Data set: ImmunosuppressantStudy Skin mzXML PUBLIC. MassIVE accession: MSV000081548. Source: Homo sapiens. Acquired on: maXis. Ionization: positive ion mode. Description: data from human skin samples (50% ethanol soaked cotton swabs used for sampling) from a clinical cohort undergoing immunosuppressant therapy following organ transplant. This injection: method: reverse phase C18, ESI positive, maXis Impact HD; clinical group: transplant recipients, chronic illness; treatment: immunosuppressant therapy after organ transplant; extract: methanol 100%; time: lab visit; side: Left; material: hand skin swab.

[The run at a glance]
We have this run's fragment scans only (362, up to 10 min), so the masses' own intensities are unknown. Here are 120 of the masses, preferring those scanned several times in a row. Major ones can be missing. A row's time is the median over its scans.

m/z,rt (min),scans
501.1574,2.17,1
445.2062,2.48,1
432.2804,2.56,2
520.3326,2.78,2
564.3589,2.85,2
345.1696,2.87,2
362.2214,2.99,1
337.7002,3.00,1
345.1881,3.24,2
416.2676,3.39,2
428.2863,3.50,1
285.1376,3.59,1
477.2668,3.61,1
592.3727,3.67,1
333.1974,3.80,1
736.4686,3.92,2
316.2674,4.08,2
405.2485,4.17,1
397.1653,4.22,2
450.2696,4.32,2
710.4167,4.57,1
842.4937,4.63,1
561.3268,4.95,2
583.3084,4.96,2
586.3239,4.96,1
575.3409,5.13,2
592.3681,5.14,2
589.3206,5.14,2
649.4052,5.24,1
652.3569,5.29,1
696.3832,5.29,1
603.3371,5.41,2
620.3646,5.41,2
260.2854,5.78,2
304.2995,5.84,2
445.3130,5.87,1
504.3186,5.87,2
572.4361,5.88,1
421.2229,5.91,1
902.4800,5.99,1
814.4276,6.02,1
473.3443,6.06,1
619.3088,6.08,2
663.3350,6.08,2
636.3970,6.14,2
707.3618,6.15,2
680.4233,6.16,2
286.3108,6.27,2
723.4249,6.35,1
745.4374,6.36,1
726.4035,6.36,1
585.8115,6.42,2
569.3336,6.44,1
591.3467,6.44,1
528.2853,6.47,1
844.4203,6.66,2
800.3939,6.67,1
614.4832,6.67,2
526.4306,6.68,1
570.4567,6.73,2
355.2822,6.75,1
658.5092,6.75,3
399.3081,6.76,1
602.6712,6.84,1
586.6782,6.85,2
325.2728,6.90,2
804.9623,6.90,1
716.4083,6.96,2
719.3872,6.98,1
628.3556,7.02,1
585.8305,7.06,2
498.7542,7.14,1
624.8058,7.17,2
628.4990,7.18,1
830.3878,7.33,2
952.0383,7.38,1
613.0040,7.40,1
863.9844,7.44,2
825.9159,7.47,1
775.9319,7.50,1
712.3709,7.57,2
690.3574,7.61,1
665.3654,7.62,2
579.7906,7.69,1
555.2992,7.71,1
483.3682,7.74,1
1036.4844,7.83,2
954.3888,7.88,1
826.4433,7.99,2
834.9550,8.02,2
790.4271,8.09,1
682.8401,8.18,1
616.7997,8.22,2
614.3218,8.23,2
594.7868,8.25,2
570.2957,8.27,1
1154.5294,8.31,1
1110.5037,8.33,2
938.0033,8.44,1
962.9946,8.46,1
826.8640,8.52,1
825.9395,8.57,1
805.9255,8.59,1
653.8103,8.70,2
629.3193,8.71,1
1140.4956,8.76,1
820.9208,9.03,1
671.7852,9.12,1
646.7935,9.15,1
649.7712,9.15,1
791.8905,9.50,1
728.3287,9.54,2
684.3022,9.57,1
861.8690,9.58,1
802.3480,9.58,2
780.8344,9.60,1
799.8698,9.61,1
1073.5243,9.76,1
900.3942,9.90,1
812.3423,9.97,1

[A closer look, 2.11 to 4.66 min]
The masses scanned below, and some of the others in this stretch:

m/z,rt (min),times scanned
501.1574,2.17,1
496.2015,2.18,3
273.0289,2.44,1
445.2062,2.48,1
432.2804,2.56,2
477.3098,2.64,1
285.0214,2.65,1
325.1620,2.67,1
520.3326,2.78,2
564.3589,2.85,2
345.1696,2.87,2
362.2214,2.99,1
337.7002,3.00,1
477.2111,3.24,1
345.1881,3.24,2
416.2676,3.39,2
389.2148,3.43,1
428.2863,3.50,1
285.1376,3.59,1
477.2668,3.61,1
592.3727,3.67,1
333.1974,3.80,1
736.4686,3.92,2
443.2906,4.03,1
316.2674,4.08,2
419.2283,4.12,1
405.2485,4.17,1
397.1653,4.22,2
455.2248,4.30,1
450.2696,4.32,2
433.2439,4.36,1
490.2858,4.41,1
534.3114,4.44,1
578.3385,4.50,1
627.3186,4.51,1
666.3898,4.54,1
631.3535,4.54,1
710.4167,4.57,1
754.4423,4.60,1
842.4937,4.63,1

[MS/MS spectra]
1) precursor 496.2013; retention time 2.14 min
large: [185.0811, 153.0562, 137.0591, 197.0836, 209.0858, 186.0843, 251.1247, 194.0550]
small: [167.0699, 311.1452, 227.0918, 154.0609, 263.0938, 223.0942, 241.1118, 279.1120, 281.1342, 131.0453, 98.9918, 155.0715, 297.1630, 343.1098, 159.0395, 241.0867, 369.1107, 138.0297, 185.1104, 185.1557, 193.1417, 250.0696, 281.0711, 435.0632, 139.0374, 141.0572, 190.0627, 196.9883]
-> Likely formula C20H30O13 ([M+NH4]+, ion C20H34NO13+).
Candidates for C20H30O13 [M+NH4]+, with the chance of each:
  COc1cc(OC2OC(COC3OCC(O)C(O)C3O)C(O)C(O)C2O)cc(OC)c1OC 7%
  COc1cc(OC2OC(COC3OC(CO)C(O)C3O)C(O)C(O)C2O)cc(OC)c1OC 6%
  Kelampayoside A, COc1cc(OC2OC(COC3OCC(O)(CO)C3O)C(O)C(O)C2O)cc(OC)c1OC 5%
  other 82%
Fragment ions:
  137.0591: C8H9O2+
  185.0811: C9H13O4+
  197.0836: C13H11NO+•
  227.0918: C11H15O5+
  241.0867: C15H13O3+
  250.0696: C12H12NO5+

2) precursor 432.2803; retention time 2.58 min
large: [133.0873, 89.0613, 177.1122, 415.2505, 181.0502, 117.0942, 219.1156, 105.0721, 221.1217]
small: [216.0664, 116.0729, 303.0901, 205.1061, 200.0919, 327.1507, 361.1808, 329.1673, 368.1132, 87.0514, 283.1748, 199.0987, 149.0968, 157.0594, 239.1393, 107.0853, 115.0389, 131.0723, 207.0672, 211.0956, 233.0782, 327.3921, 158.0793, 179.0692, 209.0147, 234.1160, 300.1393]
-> The ion is C18H42NO10+. This scan alone may not settle the call.

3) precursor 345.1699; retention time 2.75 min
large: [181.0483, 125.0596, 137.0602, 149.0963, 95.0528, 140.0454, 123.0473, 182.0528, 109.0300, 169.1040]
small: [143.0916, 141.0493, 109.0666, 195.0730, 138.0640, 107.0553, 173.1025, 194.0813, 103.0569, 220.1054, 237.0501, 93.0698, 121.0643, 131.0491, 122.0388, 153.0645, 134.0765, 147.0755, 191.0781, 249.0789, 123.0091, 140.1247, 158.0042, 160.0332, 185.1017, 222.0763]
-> Likely formula C20H24O5 ([M+H]+, ion C20H25O5+).

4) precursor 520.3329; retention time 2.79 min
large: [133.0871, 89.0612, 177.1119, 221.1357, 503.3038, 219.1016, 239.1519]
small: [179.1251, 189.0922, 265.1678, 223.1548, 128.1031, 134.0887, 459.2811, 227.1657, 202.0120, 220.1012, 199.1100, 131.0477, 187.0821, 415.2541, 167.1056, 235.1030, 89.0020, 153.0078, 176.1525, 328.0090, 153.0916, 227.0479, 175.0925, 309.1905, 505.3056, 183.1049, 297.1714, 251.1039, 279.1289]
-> Best ion formula, uncertain: C22H50NO12+. This scan alone may not settle the call.

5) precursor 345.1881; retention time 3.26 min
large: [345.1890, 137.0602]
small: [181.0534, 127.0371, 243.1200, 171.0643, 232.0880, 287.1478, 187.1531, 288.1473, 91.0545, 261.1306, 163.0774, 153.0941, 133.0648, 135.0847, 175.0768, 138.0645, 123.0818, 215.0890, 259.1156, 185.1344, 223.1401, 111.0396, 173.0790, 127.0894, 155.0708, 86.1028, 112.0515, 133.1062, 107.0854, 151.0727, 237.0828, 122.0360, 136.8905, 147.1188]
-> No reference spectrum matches. No formula scored well. Low-mass fragments fit 107.0854 C8H11+, 91.0545 C7H7+. Possible markers: 91.0545 (benzyl or tropylium).

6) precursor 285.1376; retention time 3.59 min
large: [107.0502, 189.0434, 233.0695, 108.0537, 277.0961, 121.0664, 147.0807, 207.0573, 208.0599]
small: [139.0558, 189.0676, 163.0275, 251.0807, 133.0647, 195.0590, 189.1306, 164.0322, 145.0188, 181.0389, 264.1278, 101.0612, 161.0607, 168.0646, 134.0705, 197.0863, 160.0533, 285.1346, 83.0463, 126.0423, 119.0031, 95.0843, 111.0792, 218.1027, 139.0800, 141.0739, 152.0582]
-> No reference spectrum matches. No formula scored well. Low-mass fragments fit 134.0705 C7H8N3+, 107.0502 C7H7O+.

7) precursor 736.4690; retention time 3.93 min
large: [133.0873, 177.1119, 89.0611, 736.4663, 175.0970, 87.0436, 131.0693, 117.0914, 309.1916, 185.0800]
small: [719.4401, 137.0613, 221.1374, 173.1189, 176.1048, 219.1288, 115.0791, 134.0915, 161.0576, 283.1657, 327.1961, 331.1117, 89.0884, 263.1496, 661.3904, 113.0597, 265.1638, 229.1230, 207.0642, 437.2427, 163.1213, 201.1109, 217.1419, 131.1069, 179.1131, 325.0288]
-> The ion is C33H70NO16+. This scan alone may not settle the call.

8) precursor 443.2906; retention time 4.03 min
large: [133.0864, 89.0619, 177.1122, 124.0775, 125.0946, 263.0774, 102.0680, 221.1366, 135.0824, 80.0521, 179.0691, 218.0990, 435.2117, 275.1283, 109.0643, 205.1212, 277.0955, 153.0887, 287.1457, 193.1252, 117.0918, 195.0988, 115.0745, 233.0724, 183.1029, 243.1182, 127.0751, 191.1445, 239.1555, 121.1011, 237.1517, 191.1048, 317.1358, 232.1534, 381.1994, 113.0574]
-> Best ion formula, uncertain: C26H39N2O4+.

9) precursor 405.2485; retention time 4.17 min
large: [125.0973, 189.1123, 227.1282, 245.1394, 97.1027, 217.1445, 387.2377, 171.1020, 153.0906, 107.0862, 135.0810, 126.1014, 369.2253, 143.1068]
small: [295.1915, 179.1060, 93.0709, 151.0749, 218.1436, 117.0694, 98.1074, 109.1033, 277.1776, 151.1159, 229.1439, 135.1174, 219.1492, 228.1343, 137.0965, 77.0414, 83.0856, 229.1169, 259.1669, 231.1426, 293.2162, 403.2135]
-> The ion is C20H37O8+. Likely class: Fatty Acyls.
Fragment ions:
  83.0856: C6H11+
  93.0709: C7H9+
  107.0862: C8H11+
  117.0694: C9H9+
  135.0810: C9H11O+
  135.1174: C10H15+
  137.0965: C9H13O+
  143.1068: C8H15O2+
  151.0749: C9H11O2+
  153.0906: C9H13O2+
  171.1020: C9H15O3+
  179.1060: C11H15O2+
  189.1123: C9H17O4+
  217.1445: C11H21O4+
  227.1282: C12H19O4+
  229.1439: C12H21O4+
  245.1394: C12H21O5+
  295.1915: C17H27O4+
  369.2253: C20H33O6+ (loss of 2 H2O)
  387.2377: C20H35O7+ (loss of H2O)

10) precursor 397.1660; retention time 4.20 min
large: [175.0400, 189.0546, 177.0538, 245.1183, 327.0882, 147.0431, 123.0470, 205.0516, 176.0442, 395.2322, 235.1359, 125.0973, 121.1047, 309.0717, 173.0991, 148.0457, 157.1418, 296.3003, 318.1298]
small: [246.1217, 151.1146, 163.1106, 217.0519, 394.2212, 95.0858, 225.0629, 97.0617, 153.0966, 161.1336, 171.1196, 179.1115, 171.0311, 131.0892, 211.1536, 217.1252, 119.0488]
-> Likely formula C23H24O6 ([M+H]+, ion C23H25O6+). This scan alone may not settle the call.
Fragment ions:
  95.0858: C7H11+
  119.0488: C8H7O+
  161.1336: C12H17+
  175.0400: C10H7O3+
  177.0538: C10H9O3+
  189.0546: C11H9O3+
  245.1183: C15H17O3+
  327.0882: C18H15O6+ (loss of C5H10)

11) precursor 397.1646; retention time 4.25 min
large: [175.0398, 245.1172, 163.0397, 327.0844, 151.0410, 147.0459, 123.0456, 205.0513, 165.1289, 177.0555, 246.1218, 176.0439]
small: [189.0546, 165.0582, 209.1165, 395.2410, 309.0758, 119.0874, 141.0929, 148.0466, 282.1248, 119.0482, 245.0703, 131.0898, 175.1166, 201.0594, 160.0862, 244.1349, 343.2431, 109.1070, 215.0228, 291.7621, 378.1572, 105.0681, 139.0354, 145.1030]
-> Likely formula C23H24O6 ([M+H]+, ion C23H25O6+).
Fragment ions:
  119.0482: C8H7O+
  163.0397: C9H7O3+
  175.0398: C10H7O3+
  177.0555: C10H9O3+
  189.0546: C11H9O3+
  209.1165: C12H17O3+
  245.1172: C15H17O3+
  309.0758: C18H13O5+ (loss of C5H12O)
  327.0844: C18H15O6+ (loss of C5H10)

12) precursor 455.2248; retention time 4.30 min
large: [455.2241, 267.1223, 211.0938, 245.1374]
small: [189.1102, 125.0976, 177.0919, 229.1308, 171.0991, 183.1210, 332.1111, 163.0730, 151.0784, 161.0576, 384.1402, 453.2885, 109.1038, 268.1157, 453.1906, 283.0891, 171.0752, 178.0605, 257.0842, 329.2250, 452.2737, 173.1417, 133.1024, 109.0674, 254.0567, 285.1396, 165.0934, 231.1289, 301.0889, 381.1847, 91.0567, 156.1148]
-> Best ion formula, uncertain: C21H36NaO9+.

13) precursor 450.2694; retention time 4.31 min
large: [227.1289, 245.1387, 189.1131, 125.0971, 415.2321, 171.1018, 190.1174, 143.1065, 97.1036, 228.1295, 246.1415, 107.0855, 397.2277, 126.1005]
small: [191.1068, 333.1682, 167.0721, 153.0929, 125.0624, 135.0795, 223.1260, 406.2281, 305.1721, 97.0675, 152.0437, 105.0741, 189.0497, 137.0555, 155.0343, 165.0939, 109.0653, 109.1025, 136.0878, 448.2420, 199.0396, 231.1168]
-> Best ion formula, uncertain: C21H40NO9+.
Fragment ions:
  107.0855: C8H11+
  109.0653: C7H9O+
  125.0971: C8H13O+
  135.0795: C9H11O+
  143.1065: C8H15O2+
  155.0343: C7H7O4+
  171.1018: C9H15O3+
  189.1131: C9H17O4+
  191.1068: C12H15O2+
  199.0396: C12H7O3+
  227.1289: C12H19O4+
  231.1168: C18H15+
  245.1387: C12H21O5+
  333.1682: C19H25O5+
  415.2321: C21H35O8+ (loss of H2O + NH3)

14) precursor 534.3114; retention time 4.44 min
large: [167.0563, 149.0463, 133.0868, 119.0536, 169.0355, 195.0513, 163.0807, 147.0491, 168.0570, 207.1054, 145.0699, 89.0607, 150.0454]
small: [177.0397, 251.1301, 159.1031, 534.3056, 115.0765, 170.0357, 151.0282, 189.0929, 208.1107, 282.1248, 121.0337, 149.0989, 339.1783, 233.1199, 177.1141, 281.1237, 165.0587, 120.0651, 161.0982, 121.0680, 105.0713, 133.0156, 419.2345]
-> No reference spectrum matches. No formula scored well. Low-mass fragments fit 89.0607 C4H9O2+.

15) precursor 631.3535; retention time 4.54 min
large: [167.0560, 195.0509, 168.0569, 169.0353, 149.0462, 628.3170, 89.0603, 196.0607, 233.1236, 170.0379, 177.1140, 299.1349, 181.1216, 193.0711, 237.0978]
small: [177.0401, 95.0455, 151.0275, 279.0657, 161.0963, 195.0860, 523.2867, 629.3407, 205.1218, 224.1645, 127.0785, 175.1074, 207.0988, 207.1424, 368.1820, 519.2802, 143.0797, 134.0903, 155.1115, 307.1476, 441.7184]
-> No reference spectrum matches. No formula scored well. Low-mass fragments fit 89.0603 C4H9O2+.

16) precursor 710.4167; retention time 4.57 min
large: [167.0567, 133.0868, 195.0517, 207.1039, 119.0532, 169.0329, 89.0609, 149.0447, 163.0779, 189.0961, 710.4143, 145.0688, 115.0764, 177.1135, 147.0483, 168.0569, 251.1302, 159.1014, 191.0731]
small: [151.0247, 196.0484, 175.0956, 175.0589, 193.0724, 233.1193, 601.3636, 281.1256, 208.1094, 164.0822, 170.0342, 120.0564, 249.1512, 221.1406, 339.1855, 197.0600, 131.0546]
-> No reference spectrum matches. No formula scored well. Low-mass fragments fit 115.0764 C6H11O2+.

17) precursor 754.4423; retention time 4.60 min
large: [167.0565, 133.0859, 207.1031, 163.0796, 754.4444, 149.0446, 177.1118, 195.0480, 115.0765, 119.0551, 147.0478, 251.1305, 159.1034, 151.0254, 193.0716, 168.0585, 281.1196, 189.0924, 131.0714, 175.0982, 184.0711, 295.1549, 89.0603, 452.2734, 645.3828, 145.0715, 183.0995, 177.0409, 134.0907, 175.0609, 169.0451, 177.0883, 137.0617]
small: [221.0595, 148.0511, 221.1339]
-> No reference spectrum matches. No formula scored well. Low-mass fragments fit 89.0603 C4H9O2+.

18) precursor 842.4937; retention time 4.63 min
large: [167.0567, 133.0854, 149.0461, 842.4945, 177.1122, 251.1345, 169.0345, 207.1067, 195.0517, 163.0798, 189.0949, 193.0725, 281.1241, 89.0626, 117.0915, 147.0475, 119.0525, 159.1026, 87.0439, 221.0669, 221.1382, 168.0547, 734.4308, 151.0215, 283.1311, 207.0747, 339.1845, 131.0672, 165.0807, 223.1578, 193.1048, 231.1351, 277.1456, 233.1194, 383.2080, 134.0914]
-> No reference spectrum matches. No formula scored well. Low-mass fragments fit 117.0915 C6H13O2+, 87.0439 C4H7O2+.

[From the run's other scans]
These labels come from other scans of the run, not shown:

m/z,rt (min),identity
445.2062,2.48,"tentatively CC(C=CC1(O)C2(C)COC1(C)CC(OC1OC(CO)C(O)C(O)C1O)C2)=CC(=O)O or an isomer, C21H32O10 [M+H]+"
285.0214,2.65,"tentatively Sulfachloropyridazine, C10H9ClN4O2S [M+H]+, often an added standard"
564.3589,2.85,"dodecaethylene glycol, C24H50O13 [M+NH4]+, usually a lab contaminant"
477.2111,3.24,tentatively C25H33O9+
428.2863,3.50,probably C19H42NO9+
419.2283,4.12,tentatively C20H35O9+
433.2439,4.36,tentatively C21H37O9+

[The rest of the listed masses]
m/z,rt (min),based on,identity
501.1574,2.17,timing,probably [M+Na]+ of the molecule that gives 496.2015 (C20H30O13)
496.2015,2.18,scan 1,probably C20H30O13 [M+NH4]+
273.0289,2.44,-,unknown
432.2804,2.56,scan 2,probably C18H42NO10+
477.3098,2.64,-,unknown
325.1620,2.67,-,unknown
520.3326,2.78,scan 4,tentatively C22H50NO12+
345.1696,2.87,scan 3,probably C20H24O5 [M+H]+
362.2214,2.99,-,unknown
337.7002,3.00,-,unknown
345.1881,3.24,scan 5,unknown
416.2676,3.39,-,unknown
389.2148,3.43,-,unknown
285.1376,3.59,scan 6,unknown
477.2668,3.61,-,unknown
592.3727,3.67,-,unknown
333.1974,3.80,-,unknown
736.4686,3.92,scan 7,probably C33H70NO16+
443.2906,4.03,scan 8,tentatively C26H39N2O4+
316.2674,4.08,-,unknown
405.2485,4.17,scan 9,C20H37O8+
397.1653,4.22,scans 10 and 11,probably C23H24O6 [M+H]+
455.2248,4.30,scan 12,tentatively C21H36NaO9+
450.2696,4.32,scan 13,tentatively C21H40NO9+
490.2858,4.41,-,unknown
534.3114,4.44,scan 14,unknown
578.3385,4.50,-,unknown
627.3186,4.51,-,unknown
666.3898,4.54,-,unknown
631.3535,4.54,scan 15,unknown
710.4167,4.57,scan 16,unknown
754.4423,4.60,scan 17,unknown
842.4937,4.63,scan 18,unknown

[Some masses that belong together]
- At 2.18 min, 2 masses probably come from one molecule, C20H30O13: 496.2015 [M+NH4]+ and 501.1574 [M+Na]+.